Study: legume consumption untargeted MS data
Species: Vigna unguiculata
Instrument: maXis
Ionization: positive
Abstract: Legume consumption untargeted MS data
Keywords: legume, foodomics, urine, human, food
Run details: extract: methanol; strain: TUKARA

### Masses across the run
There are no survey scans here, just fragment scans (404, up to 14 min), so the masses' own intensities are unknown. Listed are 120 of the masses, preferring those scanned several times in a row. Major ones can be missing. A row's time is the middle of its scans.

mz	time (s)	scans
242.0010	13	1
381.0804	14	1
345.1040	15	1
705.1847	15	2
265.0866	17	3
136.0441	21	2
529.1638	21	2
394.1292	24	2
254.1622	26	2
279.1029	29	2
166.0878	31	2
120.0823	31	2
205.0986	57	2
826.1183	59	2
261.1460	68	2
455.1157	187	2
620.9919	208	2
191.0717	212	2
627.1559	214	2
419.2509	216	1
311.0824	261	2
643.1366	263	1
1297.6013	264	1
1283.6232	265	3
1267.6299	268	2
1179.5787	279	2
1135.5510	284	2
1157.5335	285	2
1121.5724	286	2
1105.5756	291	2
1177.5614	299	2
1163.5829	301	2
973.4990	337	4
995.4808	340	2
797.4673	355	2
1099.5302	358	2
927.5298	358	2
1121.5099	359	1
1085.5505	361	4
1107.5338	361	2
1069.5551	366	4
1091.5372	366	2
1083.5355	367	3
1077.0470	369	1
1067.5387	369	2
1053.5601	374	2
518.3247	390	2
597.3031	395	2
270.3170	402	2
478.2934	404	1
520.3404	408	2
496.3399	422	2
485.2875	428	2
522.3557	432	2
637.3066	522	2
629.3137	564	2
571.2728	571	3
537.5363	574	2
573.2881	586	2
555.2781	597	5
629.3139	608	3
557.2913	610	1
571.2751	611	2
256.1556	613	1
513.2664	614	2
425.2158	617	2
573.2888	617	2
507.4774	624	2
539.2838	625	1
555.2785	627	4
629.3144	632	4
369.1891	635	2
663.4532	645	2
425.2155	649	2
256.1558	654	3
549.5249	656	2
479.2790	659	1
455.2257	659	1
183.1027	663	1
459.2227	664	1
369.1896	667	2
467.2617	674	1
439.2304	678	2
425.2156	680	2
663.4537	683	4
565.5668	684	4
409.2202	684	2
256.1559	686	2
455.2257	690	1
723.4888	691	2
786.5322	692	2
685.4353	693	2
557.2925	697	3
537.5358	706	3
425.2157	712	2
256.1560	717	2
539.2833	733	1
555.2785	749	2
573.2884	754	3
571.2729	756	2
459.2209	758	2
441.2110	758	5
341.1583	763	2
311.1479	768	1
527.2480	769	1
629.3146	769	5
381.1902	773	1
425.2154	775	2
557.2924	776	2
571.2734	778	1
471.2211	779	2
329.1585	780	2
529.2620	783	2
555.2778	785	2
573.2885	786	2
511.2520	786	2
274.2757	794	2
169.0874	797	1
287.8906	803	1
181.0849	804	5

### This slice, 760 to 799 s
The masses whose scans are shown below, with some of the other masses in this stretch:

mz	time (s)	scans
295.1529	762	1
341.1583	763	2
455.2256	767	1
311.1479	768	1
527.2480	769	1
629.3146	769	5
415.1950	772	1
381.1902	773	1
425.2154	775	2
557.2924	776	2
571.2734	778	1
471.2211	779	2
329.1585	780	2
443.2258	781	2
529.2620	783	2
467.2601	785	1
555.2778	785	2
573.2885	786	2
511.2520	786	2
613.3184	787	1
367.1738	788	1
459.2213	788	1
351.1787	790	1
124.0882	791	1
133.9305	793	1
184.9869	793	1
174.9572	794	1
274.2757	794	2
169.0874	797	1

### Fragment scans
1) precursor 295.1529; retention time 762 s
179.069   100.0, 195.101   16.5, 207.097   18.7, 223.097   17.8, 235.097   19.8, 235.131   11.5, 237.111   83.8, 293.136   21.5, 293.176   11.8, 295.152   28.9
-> Best ion formula, uncertain: C14H24NaO5+.
Peak assignments: 295.152 C14H24NaO5+ precursor | 235.131 C12H20NaO3+ | 235.097 C11H16NaO4+
Possible structures for C14H24O5 [M+Na]+ (probability): 0.16 1,2-bis[(4S)-2,2-dimethyl-1,3-dioxolan-4-yl]but-3-en-2-ol, C=CC(O)(CC1COC(C)(C)O1)C1COC(C)(C)O1 | 0.84 not listed

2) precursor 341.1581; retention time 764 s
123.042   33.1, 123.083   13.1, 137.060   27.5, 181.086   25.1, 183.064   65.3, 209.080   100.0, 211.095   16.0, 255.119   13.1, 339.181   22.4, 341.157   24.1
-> Best ion formula, uncertain: C15H26NaO7+. This spectrum alone may not be enough to confirm it.
Peak assignments: 341.157 C15H26NaO7+ precursor | 211.095 C9H16NaO4+ | 183.064 C7H12NaO4+

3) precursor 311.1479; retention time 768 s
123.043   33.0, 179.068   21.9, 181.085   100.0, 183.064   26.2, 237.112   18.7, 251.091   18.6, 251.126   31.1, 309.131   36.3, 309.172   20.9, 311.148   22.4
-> Best ion formula, uncertain: C14H24NaO6+. This spectrum alone may not be enough to confirm it.
Peak assignments: 311.148 C14H24NaO6+ precursor | 251.126 C12H20NaO4+ | 251.091 C11H16NaO5+ | 183.064 C7H12NaO4+ | 181.085 C8H14NaO3+

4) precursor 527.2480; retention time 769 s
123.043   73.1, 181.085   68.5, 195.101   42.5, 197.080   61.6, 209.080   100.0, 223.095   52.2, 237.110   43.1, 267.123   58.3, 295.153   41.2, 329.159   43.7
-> Formula candidates: C24H40NaO11+ 0.11.

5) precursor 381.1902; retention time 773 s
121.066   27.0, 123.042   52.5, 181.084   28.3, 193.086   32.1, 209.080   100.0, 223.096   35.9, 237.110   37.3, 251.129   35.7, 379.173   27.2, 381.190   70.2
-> Likely formula C18H30O7 ([M+Na]+, ion C18H30NaO7+). A better scan would help confirm this.
Peak assignments: 381.190 C18H30NaO7+ precursor | 223.096 C10H16NaO4+ | 193.086 C9H14NaO3+ | 181.084 C8H14NaO3+

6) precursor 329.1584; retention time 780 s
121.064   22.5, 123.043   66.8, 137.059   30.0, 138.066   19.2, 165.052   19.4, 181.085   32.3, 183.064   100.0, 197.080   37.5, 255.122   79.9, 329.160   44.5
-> Formula candidates: C14H26NaO7+ 0.09.

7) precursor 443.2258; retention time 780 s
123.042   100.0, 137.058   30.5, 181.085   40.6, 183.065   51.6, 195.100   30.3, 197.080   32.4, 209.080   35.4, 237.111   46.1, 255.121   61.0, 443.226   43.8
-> Best ion formula, uncertain: C20H36NaO9+. This ion alone may not settle the call.
Peak assignments: 443.226 C20H36NaO9+ precursor | 183.065 C7H12NaO4+ | 181.085 C8H14NaO3+

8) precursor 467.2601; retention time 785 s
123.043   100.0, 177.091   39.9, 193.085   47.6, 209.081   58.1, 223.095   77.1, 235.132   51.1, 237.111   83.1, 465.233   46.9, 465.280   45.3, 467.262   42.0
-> No annotation.

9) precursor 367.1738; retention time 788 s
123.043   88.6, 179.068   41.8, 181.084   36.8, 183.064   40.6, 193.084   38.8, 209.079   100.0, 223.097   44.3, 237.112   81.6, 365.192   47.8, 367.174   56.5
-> Best ion formula, uncertain: C17H28NaO7+. This spectrum alone may not be enough to confirm it.
Peak assignments: 367.174 C17H28NaO7+ precursor | 193.084 C9H14NaO3+ | 183.064 C7H12NaO4+ | 181.084 C8H14NaO3+

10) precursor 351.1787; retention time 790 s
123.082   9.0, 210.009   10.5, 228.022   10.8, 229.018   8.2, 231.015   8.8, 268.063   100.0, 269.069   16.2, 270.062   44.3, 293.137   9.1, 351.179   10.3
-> Best ion formula, uncertain: C17H28NaO6+. This spectrum alone may not be enough to confirm it. Some main peaks are unassigned, so the spectrum may be mixed.

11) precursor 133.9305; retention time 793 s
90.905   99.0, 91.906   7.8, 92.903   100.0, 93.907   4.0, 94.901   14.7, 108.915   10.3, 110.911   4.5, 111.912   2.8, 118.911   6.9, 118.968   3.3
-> Likely inorganic or metal-containing ion.

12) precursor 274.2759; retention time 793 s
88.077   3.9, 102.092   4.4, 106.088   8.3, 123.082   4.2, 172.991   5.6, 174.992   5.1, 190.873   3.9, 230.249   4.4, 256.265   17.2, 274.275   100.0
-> Best ion formula, uncertain: C16H36NO2+.

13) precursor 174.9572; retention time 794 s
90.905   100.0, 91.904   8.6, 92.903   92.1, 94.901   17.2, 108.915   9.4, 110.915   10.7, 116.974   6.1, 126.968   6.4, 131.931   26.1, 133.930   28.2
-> Likely inorganic or metal-containing ion.

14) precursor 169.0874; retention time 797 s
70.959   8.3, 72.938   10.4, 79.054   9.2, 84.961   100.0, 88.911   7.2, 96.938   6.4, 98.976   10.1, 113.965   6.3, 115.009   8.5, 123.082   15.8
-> Best ion formula, uncertain: C9H13O3+. A better scan would help confirm this. Some main peaks are unassigned, so the spectrum may be mixed.

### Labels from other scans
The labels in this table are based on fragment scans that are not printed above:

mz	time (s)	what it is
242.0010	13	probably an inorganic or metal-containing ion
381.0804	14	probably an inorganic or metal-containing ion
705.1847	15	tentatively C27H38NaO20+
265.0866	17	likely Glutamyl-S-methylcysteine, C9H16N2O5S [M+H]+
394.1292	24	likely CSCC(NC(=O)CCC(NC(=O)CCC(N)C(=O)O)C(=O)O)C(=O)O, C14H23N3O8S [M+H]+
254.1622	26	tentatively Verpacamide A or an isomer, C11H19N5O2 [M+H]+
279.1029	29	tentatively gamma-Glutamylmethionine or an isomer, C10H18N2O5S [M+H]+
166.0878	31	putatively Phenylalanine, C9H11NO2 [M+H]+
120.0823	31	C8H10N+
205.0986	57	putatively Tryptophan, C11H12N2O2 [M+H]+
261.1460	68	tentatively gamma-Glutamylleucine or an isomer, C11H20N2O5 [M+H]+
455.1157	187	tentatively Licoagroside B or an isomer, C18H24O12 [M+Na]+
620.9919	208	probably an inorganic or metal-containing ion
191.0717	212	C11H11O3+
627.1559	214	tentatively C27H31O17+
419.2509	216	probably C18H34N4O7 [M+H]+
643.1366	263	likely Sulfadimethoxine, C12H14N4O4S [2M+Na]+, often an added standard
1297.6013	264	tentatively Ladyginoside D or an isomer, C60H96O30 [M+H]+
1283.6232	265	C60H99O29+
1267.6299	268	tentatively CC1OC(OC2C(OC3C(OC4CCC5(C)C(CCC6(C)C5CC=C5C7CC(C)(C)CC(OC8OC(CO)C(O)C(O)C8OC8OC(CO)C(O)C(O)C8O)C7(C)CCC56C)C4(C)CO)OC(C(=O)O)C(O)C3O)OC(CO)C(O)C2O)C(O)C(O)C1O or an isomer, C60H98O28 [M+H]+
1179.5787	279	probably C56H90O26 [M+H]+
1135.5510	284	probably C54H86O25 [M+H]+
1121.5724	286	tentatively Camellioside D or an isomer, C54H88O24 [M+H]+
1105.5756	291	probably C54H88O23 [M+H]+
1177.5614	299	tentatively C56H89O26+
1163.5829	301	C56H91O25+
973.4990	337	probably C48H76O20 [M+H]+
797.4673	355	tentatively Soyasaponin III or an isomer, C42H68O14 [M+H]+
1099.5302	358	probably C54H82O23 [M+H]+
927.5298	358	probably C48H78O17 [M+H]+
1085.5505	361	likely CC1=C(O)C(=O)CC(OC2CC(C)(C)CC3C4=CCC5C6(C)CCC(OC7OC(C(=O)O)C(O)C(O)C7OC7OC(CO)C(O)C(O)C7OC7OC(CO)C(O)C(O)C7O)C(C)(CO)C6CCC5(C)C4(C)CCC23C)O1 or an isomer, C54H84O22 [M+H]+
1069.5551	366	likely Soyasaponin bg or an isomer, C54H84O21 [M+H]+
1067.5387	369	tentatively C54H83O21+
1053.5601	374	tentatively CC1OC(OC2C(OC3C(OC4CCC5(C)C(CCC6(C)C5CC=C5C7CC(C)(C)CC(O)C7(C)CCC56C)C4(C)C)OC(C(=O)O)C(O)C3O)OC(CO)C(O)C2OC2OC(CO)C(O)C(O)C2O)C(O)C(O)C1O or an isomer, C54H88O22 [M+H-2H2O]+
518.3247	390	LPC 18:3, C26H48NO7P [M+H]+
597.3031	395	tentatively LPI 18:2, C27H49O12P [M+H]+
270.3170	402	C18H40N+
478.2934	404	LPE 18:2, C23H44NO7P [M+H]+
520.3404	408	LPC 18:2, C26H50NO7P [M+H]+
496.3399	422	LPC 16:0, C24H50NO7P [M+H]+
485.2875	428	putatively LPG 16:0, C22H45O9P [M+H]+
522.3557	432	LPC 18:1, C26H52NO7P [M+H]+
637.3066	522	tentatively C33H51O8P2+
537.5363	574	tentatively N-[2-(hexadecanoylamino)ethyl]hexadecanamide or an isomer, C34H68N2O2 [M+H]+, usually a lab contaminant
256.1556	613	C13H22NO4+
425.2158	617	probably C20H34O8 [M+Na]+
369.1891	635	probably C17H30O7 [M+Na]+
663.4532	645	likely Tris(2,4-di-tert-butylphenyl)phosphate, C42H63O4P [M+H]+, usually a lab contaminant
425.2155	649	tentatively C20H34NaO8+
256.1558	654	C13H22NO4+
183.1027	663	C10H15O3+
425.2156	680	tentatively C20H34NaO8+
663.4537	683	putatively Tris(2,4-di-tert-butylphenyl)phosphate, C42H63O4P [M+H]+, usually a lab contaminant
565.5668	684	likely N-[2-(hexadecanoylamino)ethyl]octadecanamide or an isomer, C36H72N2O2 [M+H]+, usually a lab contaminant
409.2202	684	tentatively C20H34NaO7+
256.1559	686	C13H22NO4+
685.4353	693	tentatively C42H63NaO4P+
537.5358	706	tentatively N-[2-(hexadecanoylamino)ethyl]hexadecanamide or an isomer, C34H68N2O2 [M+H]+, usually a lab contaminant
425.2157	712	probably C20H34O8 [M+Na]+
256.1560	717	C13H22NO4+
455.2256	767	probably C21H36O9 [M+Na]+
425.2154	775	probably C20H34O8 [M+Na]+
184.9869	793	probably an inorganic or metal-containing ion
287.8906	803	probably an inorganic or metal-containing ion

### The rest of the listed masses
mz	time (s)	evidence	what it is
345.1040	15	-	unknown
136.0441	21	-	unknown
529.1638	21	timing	probably [2M+H]+ of the molecule that gives 265.0866 (likely Glutamyl-S-methylcysteine)
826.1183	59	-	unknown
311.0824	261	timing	probably [M+H]+ of the molecule that gives 643.1366 (likely Sulfadimethoxine), often an added standard
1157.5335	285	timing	probably [M+Na]+ of the molecule that gives 1135.5510 (C54H86O25)
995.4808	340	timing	probably [M+Na]+ of the molecule that gives 973.4990 (C48H76O20)
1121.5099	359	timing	probably [M+Na]+ of the molecule that gives 1099.5302 (C54H82O23)
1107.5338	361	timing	probably [M+Na]+ of the molecule that gives 1085.5505 (C54H84O22)
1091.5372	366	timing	probably [M+Na]+ of the molecule that gives 1069.5551 (likely Soyasaponin bg or an isomer)
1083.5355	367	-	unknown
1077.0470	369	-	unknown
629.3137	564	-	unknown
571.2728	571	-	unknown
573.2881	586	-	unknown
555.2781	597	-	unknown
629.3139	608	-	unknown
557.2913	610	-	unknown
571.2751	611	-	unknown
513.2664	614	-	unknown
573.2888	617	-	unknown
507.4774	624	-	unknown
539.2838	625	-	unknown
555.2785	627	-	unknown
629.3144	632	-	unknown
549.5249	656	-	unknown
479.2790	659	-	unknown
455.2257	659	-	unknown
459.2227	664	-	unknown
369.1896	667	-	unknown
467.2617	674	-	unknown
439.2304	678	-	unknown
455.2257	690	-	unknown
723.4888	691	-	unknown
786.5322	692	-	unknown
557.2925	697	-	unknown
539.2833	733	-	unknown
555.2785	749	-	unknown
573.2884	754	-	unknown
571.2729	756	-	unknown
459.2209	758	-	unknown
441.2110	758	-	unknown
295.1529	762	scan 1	tentatively C14H24NaO5+
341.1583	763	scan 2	tentatively C15H26NaO7+
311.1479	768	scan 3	tentatively C14H24NaO6+
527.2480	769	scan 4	unknown
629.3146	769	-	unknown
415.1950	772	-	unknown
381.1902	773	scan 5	probably C18H30O7 [M+Na]+
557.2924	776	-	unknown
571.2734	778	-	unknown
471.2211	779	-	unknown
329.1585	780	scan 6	unknown
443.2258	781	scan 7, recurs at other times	tentatively C20H36NaO9+ (perhaps background, or a peak's tail)
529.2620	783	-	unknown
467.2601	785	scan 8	unknown
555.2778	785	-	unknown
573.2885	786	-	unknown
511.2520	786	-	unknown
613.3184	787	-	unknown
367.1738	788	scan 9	tentatively C17H28NaO7+
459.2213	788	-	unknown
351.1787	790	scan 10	tentatively C17H28NaO6+ (the spectrum may be mixed)
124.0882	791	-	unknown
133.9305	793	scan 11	probably an inorganic or metal-containing ion
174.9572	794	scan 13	probably an inorganic or metal-containing ion
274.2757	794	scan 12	tentatively C16H36NO2+
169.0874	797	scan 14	tentatively C9H13O3+ (the spectrum may be mixed)
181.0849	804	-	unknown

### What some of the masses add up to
- At 17 s, 2 masses probably come from one molecule, likely Glutamyl-S-methylcysteine (C9H16N2O5S): 265.0866 [M+H]+ and 529.1638 [2M+H]+.
- At 263 s, 2 masses probably come from one molecule, likely Sulfadimethoxine (C12H14N4O4S), often an added standard: 643.1366 [2M+Na]+ and 311.0824 [M+H]+.
- At 284 s, 2 masses probably come from one molecule, C54H86O25: 1135.5510 [M+H]+ and 1157.5335 [M+Na]+.
- At 337 s, 2 masses probably come from one molecule, C48H76O20: 973.4990 [M+H]+ and 995.4808 [M+Na]+.
- At 358 s, 2 masses probably come from one molecule, C54H82O23: 1099.5302 [M+H]+ and 1121.5099 [M+Na]+.
- At 361 s, 2 masses probably come from one molecule, likely CC1=C(O)C(=O)CC(OC2CC(C)(C)CC3C4=CCC5C6(C)CCC(OC7OC(C(=O)O)C(O)C(O)C7OC7OC(CO)C(O)C(O)C7OC7OC(CO)C(O)C(O)C7O)C(C)(CO)C6CCC5(C)C4(C)CCC23C)O1 or an isomer (C54H84O22): 1085.5505 [M+H]+ and 1107.5338 [M+Na]+.
- At 366 s, 2 masses probably come from one molecule, likely Soyasaponin bg or an isomer (C54H84O21): 1069.5551 [M+H]+ and 1091.5372 [M+Na]+.